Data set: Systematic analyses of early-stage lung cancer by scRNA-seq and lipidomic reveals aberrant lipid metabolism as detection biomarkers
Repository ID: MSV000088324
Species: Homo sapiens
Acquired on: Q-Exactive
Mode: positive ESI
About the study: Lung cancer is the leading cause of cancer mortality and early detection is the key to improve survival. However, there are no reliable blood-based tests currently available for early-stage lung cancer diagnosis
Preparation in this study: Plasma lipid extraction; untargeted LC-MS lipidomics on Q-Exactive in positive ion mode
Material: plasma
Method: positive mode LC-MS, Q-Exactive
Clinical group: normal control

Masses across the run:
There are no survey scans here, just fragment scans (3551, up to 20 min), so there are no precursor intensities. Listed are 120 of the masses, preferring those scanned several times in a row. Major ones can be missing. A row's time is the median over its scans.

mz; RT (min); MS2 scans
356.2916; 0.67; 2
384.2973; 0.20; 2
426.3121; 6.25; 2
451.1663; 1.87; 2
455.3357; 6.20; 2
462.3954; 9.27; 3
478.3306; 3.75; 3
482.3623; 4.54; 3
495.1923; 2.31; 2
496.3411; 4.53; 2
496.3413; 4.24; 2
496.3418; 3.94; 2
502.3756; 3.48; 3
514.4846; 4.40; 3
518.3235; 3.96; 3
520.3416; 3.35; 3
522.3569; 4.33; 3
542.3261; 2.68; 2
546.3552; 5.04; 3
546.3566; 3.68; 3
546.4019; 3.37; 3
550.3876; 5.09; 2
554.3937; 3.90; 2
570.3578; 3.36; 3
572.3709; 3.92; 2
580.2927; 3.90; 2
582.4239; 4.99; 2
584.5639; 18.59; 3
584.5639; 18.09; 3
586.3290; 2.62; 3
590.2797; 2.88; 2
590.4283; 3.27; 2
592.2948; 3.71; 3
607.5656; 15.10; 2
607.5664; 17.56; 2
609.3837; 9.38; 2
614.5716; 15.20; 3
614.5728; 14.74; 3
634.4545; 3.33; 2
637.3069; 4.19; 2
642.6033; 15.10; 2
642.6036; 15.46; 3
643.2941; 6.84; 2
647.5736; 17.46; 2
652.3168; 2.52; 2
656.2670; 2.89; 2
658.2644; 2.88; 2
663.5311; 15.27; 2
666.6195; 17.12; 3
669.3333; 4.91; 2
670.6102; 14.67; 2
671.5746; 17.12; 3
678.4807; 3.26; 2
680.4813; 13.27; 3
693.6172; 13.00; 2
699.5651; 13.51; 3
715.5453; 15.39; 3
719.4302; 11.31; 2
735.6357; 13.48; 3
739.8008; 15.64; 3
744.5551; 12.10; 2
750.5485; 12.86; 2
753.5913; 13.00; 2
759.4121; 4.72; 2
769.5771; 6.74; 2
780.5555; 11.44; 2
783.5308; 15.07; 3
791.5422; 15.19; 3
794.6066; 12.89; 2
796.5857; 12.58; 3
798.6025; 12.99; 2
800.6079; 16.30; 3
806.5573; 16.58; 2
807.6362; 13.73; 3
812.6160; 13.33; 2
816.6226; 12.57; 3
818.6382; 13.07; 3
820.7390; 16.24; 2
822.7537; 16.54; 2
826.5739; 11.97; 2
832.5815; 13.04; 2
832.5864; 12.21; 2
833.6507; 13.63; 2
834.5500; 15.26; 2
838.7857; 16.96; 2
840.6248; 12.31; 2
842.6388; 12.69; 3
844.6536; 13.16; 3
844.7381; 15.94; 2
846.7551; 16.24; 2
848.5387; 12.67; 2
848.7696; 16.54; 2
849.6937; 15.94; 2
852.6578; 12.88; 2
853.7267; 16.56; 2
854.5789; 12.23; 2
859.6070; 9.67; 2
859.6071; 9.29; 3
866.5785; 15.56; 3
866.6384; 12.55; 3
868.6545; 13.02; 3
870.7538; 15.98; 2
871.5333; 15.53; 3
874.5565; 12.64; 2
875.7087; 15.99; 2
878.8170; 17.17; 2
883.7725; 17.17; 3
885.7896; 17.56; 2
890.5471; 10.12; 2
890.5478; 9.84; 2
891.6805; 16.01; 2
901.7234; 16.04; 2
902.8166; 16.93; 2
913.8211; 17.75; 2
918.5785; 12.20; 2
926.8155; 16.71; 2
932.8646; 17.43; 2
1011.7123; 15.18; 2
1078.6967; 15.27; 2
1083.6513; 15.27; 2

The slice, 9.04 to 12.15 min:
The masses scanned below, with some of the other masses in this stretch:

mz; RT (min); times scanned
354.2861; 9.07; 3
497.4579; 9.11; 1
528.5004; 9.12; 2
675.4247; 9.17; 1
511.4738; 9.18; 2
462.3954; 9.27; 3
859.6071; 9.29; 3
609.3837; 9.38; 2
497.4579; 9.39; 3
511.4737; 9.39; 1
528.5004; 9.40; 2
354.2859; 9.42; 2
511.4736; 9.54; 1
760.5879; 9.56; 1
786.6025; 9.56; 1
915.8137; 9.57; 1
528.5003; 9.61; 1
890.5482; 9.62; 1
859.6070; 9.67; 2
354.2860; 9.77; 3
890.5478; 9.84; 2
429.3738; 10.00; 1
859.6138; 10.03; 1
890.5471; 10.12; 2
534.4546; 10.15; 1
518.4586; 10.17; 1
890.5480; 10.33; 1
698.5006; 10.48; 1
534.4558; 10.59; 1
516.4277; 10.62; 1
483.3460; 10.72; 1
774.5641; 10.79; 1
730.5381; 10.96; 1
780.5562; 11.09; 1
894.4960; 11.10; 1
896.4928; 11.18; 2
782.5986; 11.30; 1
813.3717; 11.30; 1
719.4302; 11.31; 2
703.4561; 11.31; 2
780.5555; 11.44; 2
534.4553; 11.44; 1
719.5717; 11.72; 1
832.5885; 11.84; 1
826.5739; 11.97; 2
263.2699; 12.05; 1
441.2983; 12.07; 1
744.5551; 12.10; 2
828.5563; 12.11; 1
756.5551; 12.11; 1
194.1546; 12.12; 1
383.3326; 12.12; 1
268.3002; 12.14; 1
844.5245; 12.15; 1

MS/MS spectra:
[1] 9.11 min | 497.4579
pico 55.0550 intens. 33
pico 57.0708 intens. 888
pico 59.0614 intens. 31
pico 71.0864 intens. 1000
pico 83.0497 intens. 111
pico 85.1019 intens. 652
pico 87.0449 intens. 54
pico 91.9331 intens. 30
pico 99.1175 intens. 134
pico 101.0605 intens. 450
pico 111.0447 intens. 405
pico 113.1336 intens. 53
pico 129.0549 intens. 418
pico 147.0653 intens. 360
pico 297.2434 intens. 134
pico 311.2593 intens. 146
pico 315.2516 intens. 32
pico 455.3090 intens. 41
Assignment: Composition C31H61O4+; not identified further. Likely class: Fatty Acyls.
Peaks: 57.0708: C4H9+ | 71.0864: C5H11+ | 83.0497: C5H7O+ | 85.1019: C6H13+ | 87.0449: C4H7O2+ | 99.1175: C7H15+ | 101.0605: C5H9O2+ | 111.0447: C6H7O2+ | 113.1336: C8H17+ | 129.0549: C6H9O3+ | 147.0653: C6H11O4+ | 297.2434: C18H33O3+ | 311.2593: C19H35O3+

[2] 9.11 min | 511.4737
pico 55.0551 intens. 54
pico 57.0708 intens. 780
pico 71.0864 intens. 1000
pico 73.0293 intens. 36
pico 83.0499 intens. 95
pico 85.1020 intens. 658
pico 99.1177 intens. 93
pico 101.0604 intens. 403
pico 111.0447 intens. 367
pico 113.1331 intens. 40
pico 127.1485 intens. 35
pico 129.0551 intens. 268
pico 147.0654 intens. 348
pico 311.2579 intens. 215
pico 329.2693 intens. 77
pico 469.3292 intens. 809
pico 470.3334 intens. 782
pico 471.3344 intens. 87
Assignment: Composition C32H63O4+; not identified further. Likely class: Fatty Acyls.
Peaks: 55.0551: C4H7+ | 57.0708: C4H9+ | 71.0864: C5H11+ | 83.0499: C5H7O+ | 85.1020: C6H13+ | 99.1177: C7H15+ | 101.0604: C5H9O2+ | 111.0447: C6H7O2+ | 113.1331: C8H17+ | 129.0551: C6H9O3+ | 147.0654: C6H11O4+ | 311.2579: C19H35O3+ | 329.2693: C19H37O4+

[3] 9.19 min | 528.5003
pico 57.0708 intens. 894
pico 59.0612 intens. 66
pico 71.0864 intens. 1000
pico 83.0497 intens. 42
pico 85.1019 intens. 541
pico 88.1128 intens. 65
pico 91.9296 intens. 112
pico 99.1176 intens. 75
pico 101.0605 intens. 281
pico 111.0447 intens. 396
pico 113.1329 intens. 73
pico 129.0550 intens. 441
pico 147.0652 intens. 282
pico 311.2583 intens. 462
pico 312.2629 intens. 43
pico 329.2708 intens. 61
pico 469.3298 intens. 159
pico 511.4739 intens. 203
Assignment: Composition C32H66NO4+; not identified further. Likely class: Fatty Acyls.
Peaks: 57.0708: C4H9+ | 71.0864: C5H11+ | 83.0497: C5H7O+ | 85.1019: C6H13+ | 99.1176: C7H15+ | 101.0605: C5H9O2+ | 111.0447: C6H7O2+ | 113.1329: C8H17+ | 129.0550: C6H9O3+ | 147.0652: C6H11O4+ | 329.2708: C19H37O4+ | 511.4739: C32H63O4+

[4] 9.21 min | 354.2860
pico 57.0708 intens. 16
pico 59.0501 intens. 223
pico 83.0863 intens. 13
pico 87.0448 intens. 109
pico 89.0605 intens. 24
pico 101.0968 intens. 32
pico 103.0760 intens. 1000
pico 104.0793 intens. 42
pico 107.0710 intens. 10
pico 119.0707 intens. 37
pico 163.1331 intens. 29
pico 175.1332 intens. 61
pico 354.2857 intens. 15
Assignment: Ion C17H40NO6+, likely [M+NH4]+ of C17H36O6; structure open. Likely class: Organooxygen compounds.
Peaks: 59.0501: C3H7O+ | 87.0448: C4H7O2+ | 103.0760: C5H11O2+ | 175.1332: C9H19O3+ | 354.2857: C17H40NO6+ precursor
Chance of each structure for C17H36O6 [M+NH4]+: CCCCOCCOCCOCOCCOCCOCCCC 0.42 | none of these 0.58

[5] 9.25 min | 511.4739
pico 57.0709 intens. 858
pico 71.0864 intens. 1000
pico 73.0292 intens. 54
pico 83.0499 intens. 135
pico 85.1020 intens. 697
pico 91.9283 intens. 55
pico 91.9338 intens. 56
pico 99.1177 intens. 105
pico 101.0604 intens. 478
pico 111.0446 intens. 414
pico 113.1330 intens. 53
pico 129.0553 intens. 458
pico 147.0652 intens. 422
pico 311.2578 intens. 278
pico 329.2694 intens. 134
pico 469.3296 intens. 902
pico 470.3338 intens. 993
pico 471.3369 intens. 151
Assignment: Composition C32H63O4+; not identified further. Likely class: Fatty Acyls.
Peaks: 57.0709: C4H9+ | 71.0864: C5H11+ | 73.0292: C3H5O2+ | 83.0499: C5H7O+ | 85.1020: C6H13+ | 99.1177: C7H15+ | 101.0604: C5H9O2+ | 111.0446: C6H7O2+ | 113.1330: C8H17+ | 129.0553: C6H9O3+ | 147.0652: C6H11O4+ | 311.2578: C19H35O3+ | 329.2694: C19H37O4+

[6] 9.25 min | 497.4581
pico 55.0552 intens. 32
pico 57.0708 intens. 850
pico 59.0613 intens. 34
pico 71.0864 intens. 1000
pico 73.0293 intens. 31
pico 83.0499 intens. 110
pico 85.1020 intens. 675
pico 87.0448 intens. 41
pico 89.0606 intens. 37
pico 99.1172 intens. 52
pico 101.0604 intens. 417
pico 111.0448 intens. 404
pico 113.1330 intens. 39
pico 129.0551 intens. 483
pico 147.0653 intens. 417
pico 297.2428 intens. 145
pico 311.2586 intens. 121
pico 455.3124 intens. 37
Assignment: Composition C31H61O4+; not identified further. Likely class: Fatty Acyls.
Peaks: 57.0708: C4H9+ | 71.0864: C5H11+ | 83.0499: C5H7O+ | 85.1020: C6H13+ | 87.0448: C4H7O2+ | 99.1172: C7H15+ | 101.0604: C5H9O2+ | 111.0448: C6H7O2+ | 129.0551: C6H9O3+ | 147.0653: C6H11O4+ | 297.2428: C18H33O3+ | 311.2586: C19H35O3+

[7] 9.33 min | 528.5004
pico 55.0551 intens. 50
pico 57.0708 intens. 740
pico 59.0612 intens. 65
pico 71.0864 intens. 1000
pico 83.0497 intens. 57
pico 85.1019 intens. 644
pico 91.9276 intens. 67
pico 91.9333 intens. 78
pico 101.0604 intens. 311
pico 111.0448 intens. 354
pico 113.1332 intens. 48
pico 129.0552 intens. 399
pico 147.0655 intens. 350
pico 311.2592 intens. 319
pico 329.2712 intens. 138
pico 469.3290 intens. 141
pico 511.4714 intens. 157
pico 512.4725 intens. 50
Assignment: Ion C32H66NO4+, likely [M+NH4]+ of C32H62O4; structure open. Likely class: Fatty Acyls.
Peaks: 55.0551: C4H7+ | 57.0708: C4H9+ | 71.0864: C5H11+ | 83.0497: C5H7O+ | 85.1019: C6H13+ | 101.0604: C5H9O2+ | 111.0448: C6H7O2+ | 113.1332: C8H17+ | 129.0552: C6H9O3+ | 147.0655: C6H11O4+ | 329.2712: C19H37O4+
Chance of each structure for C32H62O4 [M+NH4]+: bis(11-methyldodecyl) hexanedioate, CC(C)CCCCCCCCCCOC(=O)CCCCC(=O)OCCCCCCCCCCC(C)C 0.23 | ditridecyl hexanedioate, CCCCCCCCCCCCCOC(=O)CCCCC(=O)OCCCCCCCCCCCCC 0.06 | bis(3-butylnonyl) hexanedioate, CCCCCCC(CCCC)CCOC(=O)CCCCC(=O)OCCC(CCCC)CCCCCC 0.05 | none of these 0.66

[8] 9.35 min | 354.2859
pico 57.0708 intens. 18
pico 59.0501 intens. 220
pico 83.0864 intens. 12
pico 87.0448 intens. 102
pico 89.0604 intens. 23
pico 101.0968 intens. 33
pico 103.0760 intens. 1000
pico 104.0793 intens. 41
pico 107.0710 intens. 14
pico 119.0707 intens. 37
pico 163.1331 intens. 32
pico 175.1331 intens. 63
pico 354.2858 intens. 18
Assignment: Ion C17H40NO6+, likely [M+NH4]+ of C17H36O6; structure open. Likely class: Organooxygen compounds.
Peaks: 59.0501: C3H7O+ | 87.0448: C4H7O2+ | 103.0760: C5H11O2+ | 175.1331: C9H19O3+ | 354.2858: C17H40NO6+ precursor
Chance of each structure for C17H36O6 [M+NH4]+: CCCCOCCOCCOCOCCOCCOCCCC 0.42 | none of these 0.58

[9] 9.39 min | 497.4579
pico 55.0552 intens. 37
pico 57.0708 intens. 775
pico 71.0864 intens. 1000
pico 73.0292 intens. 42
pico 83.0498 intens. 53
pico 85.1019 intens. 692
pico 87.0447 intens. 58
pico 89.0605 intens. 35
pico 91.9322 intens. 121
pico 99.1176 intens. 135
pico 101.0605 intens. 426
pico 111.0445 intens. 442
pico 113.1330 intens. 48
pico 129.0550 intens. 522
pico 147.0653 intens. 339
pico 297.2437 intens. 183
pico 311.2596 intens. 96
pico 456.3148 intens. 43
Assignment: Composition C31H61O4+; not identified further. Likely class: Fatty Acyls.
Peaks: 57.0708: C4H9+ | 71.0864: C5H11+ | 73.0292: C3H5O2+ | 83.0498: C5H7O+ | 85.1019: C6H13+ | 87.0447: C4H7O2+ | 99.1176: C7H15+ | 101.0605: C5H9O2+ | 111.0445: C6H7O2+ | 113.1330: C8H17+ | 129.0550: C6H9O3+ | 147.0653: C6H11O4+ | 297.2437: C18H33O3+ | 311.2596: C19H35O3+

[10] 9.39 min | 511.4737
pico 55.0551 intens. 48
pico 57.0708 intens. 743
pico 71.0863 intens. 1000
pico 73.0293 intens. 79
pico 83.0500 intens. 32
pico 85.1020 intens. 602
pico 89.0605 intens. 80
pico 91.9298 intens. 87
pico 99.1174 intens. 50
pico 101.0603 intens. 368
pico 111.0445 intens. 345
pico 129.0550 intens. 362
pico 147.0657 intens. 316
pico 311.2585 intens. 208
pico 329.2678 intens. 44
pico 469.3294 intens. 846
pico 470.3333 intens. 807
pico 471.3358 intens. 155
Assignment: Composition C32H63O4+; not identified further. Likely class: Fatty Acyls.
Peaks: 55.0551: C4H7+ | 57.0708: C4H9+ | 71.0863: C5H11+ | 73.0293: C3H5O2+ | 85.1020: C6H13+ | 99.1174: C7H15+ | 101.0603: C5H9O2+ | 111.0445: C6H7O2+ | 129.0550: C6H9O3+ | 147.0657: C6H11O4+ | 311.2585: C19H35O3+

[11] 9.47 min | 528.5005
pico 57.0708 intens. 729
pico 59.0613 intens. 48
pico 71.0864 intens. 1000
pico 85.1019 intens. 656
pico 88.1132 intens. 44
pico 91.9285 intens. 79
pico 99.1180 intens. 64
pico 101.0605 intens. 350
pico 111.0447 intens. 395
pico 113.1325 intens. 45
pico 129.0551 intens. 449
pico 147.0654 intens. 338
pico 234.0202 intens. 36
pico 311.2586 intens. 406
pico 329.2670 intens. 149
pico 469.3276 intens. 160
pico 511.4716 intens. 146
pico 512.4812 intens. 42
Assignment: Ion C32H66NO4+, likely [M+NH4]+ of C32H62O4; structure open. Likely class: Fatty Acyls.
Peaks: 57.0708: C4H9+ | 71.0864: C5H11+ | 85.1019: C6H13+ | 99.1180: C7H15+ | 101.0605: C5H9O2+ | 111.0447: C6H7O2+ | 113.1325: C8H17+ | 129.0551: C6H9O3+ | 147.0654: C6H11O4+ | 511.4716: C32H63O4+
Chance of each structure for C32H62O4 [M+NH4]+: bis(11-methyldodecyl) hexanedioate, CC(C)CCCCCCCCCCOC(=O)CCCCC(=O)OCCCCCCCCCCC(C)C 0.23 | ditridecyl hexanedioate, CCCCCCCCCCCCCOC(=O)CCCCC(=O)OCCCCCCCCCCCCC 0.06 | bis(3-butylnonyl) hexanedioate, CCCCCCC(CCCC)CCOC(=O)CCCCC(=O)OCCC(CCCC)CCCCCC 0.05 | none of these 0.66

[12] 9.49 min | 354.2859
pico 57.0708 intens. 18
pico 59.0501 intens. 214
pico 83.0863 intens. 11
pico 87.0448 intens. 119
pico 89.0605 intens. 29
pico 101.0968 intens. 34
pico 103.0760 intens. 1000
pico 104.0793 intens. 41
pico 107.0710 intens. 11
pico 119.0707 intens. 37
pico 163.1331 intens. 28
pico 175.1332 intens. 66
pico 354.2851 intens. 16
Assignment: Ion C17H40NO6+, likely [M+NH4]+ of C17H36O6; structure open. Likely class: Organooxygen compounds.
Peaks: 59.0501: C3H7O+ | 87.0448: C4H7O2+ | 103.0760: C5H11O2+ | 175.1332: C9H19O3+ | 354.2851: C17H40NO6+ precursor
Chance of each structure for C17H36O6 [M+NH4]+: CCCCOCCOCCOCOCCOCCOCCCC 0.42 | none of these 0.58

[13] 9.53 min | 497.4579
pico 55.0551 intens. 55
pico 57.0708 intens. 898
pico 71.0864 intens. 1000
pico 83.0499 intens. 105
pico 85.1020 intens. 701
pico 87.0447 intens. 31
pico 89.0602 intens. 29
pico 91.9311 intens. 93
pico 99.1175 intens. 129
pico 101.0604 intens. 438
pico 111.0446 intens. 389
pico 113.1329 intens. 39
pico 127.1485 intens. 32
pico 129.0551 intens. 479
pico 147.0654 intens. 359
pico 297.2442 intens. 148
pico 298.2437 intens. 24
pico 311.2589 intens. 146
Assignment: Composition C31H61O4+; not identified further. Likely class: Fatty Acyls.
Peaks: 55.0551: C4H7+ | 57.0708: C4H9+ | 71.0864: C5H11+ | 83.0499: C5H7O+ | 85.1020: C6H13+ | 99.1175: C7H15+ | 101.0604: C5H9O2+ | 111.0446: C6H7O2+ | 129.0551: C6H9O3+ | 147.0654: C6H11O4+ | 297.2442: C18H33O3+ | 311.2589: C19H35O3+

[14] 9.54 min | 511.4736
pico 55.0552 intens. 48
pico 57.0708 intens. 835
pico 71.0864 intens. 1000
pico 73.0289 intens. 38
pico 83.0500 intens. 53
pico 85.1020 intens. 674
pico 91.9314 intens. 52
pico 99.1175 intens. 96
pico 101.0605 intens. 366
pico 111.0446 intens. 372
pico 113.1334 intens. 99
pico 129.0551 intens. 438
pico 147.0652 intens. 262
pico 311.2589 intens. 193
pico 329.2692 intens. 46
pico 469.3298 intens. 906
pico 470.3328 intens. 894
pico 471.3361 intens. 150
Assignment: Composition C32H63O4+; not identified further. Likely class: Fatty Acyls.
Peaks: 55.0552: C4H7+ | 57.0708: C4H9+ | 71.0864: C5H11+ | 83.0500: C5H7O+ | 85.1020: C6H13+ | 99.1175: C7H15+ | 101.0605: C5H9O2+ | 111.0446: C6H7O2+ | 113.1334: C8H17+ | 129.0551: C6H9O3+ | 147.0652: C6H11O4+ | 311.2589: C19H35O3+ | 329.2692: C19H37O4+

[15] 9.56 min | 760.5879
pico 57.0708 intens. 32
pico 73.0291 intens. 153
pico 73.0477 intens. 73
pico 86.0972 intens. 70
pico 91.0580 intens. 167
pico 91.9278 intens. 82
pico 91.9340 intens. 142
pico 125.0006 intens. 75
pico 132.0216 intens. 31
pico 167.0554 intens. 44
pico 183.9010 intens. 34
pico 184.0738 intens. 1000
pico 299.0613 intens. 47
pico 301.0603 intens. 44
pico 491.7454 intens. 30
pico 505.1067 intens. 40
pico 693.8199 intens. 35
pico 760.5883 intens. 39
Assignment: phosphatidylcholine; PC 34:1; C42H82NO8P; [M+H]+. Sum composition; the individual chains are not resolved.
Peaks: 73.0291: C3H5O2+ | 86.0972: C5H12N+ | 125.0006: C2H6O4P+ | 184.0738: C5H15NO4P+ | 760.5883: C42H83NO8P+ precursor

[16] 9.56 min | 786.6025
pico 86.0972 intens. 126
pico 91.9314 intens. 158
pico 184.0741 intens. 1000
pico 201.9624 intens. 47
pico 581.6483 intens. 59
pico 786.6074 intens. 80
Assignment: phosphatidylcholine; PC 36:2; C44H84NO8P; [M+H]+. Sum composition; the individual chains are not resolved.
Peaks: 86.0972: C5H12N+ | 184.0741: C5H15NO4P+ | 786.6074: C44H85NO8P+ precursor

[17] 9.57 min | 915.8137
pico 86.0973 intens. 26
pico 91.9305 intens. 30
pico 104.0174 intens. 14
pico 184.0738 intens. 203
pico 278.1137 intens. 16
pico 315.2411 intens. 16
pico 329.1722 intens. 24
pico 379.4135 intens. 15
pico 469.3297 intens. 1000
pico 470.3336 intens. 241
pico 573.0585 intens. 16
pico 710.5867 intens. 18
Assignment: Best ion formula, uncertain: C57H107N2O6+. Another ion of the same compound would help confirm this.
Peaks: 469.3297: C25H45N2O6+

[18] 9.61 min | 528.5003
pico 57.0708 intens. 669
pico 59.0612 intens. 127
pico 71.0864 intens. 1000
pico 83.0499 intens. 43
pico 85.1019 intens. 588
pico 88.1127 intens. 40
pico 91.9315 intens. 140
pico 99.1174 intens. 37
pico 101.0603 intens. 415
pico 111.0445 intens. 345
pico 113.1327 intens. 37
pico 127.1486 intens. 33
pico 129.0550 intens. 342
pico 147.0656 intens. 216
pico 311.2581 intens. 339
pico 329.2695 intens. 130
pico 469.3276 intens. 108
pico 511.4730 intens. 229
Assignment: Ion C32H66NO4+, likely [M+NH4]+ of C32H62O4; structure open. Likely class: Fatty Acyls.
Peaks: 57.0708: C4H9+ | 71.0864: C5H11+ | 83.0499: C5H7O+ | 85.1019: C6H13+ | 101.0603: C5H9O2+ | 111.0445: C6H7O2+ | 129.0550: C6H9O3+ | 147.0656: C6H11O4+ | 329.2695: C19H37O4+ | 511.4730: C32H63O4+
Chance of each structure for C32H62O4 [M+NH4]+: bis(11-methyldodecyl) hexanedioate, CC(C)CCCCCCCCCCOC(=O)CCCCC(=O)OCCCCCCCCCCC(C)C 0.23 | ditridecyl hexanedioate, CCCCCCCCCCCCCOC(=O)CCCCC(=O)OCCCCCCCCCCCCC 0.06 | bis(3-butylnonyl) hexanedioate, CCCCCCC(CCCC)CCOC(=O)CCCCC(=O)OCCC(CCCC)CCCCCC 0.05 | none of these 0.66

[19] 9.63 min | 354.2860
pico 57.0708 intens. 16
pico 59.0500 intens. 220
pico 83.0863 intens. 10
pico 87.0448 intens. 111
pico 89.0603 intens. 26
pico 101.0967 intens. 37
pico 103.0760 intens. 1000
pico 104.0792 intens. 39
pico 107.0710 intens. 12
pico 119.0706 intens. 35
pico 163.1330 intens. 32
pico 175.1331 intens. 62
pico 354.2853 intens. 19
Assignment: Ion C17H40NO6+, likely [M+NH4]+ of C17H36O6; structure open. Likely class: Organooxygen compounds.
Peaks: 59.0500: C3H7O+ | 87.0448: C4H7O2+ | 103.0760: C5H11O2+ | 175.1331: C9H19O3+ | 354.2853: C17H40NO6+ precursor
Chance of each structure for C17H36O6 [M+NH4]+: CCCCOCCOCCOCOCCOCCOCCCC 0.42 | none of these 0.58

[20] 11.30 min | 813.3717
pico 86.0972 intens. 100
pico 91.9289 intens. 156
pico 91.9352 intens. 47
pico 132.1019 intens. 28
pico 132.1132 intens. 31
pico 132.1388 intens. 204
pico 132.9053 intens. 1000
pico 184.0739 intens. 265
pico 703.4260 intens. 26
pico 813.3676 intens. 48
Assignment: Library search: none. No confident formula. Small ions: 132.1388 C7H18NO+, 86.0972 C5H12N+.

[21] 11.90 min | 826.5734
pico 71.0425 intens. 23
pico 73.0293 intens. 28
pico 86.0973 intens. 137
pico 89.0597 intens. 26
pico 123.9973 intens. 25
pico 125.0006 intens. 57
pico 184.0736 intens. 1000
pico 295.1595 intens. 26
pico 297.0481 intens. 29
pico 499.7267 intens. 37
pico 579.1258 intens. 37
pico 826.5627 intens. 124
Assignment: Best ion formula, uncertain: C49H81NO7P+. Another ion of the same compound would help confirm this.
Peaks: 86.0973: C5H12N+ | 125.0006: C2H6O4P+ | 184.0736: C5H15NO4P+

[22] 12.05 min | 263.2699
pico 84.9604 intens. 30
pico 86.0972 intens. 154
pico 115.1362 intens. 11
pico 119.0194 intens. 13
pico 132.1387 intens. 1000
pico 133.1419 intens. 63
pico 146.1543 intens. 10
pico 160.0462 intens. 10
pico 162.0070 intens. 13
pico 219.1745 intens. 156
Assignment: Best ion formula, uncertain: C14H35N2O2+.
Peaks: 86.0972: C5H12N+ | 132.1387: C7H18NO+

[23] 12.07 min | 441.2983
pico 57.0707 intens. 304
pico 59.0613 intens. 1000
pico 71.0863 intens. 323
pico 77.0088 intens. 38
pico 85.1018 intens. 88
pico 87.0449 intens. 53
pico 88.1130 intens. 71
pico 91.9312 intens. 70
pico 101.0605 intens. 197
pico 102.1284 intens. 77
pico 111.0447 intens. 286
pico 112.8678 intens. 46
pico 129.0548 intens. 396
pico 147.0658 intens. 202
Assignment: Composition C26H42NaO4+; not identified further. Likely class: Benzene and substituted derivatives. Another ion of the same compound would help confirm this.
Peaks: 57.0707: C4H9+ | 71.0863: C5H11+ | 85.1018: C6H13+ | 87.0449: C4H7O2+ | 101.0605: C5H9O2+ | 111.0447: C6H7O2+ | 129.0548: C6H9O3+ | 147.0658: C6H11O4+

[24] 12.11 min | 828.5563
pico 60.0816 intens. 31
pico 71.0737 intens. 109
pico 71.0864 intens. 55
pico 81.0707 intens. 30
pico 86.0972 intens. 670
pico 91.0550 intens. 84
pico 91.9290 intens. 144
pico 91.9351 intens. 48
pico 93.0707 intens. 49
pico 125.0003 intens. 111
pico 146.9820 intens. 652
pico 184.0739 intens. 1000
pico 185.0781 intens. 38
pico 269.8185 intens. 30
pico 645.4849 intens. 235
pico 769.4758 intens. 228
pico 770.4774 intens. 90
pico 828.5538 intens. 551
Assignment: Best ion formula, uncertain: C46H80NNaO8P+. Likely class: Glycerophospholipids. A better scan would help confirm this.
Peaks: 71.0864: C5H11+ | 86.0972: C5H12N+ | 91.0550: C7H7+ | 93.0707: C7H9+ | 146.9820: C2H5NaO4P+ | 828.5538: C46H80NNaO8P+ precursor

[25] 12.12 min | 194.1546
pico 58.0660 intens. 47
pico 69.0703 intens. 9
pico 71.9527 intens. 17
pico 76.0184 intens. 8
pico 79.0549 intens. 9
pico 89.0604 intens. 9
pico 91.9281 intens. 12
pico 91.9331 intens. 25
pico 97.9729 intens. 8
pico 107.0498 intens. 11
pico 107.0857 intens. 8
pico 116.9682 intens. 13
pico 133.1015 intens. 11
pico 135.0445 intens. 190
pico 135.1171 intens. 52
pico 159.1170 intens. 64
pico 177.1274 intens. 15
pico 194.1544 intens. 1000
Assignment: Ion C12H20NO+, likely [M+H]+ of C12H19NO; structure open.

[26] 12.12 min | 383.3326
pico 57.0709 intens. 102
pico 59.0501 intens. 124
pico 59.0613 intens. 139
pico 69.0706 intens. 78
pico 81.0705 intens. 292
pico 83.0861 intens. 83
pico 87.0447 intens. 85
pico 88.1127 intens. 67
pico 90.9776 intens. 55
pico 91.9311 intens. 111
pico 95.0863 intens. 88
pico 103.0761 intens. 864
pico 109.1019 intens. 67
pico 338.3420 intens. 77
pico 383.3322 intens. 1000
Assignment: Best ion formula, uncertain: C27H43O+. The call may need more than this one scan.

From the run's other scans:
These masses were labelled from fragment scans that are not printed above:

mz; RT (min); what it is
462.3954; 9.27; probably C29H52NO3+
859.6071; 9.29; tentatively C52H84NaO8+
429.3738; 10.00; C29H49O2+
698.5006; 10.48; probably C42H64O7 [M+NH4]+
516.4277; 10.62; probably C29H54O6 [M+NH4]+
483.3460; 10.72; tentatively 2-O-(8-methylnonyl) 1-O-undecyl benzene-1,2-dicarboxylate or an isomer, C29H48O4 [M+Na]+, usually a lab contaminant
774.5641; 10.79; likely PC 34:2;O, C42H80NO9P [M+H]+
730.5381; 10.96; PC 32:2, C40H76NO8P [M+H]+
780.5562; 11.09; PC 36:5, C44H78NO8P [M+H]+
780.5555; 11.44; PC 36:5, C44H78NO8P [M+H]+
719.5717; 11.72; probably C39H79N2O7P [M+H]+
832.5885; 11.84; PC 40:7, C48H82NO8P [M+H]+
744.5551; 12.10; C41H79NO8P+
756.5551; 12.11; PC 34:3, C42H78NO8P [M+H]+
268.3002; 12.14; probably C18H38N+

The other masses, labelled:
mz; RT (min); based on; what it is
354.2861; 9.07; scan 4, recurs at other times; probably C17H36O6 [M+NH4]+ (perhaps background, or a peak's tail)
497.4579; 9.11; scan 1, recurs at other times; C31H61O4+ (perhaps background, or a peak's tail)
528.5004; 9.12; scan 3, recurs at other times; C32H66NO4+ (perhaps background, or a peak's tail)
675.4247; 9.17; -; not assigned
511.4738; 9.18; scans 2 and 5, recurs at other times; C32H63O4+ (perhaps background, or a peak's tail)
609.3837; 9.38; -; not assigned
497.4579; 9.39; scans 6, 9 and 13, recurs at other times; C31H61O4+ (perhaps background, or a peak's tail)
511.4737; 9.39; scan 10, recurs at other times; C32H63O4+ (perhaps background, or a peak's tail)
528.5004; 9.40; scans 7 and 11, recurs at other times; probably C32H62O4 [M+NH4]+ (perhaps background, or a peak's tail)
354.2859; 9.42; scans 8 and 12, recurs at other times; probably C17H36O6 [M+NH4]+ (perhaps background, or a peak's tail)
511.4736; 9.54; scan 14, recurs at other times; C32H63O4+ (perhaps background, or a peak's tail)
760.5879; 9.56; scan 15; PC 34:1, C42H82NO8P [M+H]+
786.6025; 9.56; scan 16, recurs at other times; PC 36:2, C44H84NO8P [M+H]+ (perhaps background, or a peak's tail)
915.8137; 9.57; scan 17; tentatively C57H107N2O6+
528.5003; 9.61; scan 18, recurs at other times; probably C32H62O4 [M+NH4]+ (perhaps background, or a peak's tail)
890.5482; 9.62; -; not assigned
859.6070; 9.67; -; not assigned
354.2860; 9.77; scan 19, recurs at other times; probably C17H36O6 [M+NH4]+ (perhaps background, or a peak's tail)
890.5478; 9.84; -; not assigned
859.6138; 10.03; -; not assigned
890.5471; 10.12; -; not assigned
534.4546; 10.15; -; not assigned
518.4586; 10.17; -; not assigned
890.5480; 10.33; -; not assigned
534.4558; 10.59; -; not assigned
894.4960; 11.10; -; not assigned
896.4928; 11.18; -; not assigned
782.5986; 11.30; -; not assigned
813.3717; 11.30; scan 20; not assigned
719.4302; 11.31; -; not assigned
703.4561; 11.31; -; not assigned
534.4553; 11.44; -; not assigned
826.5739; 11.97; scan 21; tentatively C49H81NO7P+
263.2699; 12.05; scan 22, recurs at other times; tentatively C14H35N2O2+ (perhaps background, or a peak's tail)
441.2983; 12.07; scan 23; probably C26H42NaO4+
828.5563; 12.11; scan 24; tentatively C46H80NNaO8P+
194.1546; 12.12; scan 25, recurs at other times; probably C12H19NO [M+H]+ (perhaps background, or a peak's tail)
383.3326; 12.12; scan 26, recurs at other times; tentatively C27H43O+ (perhaps background, or a peak's tail)
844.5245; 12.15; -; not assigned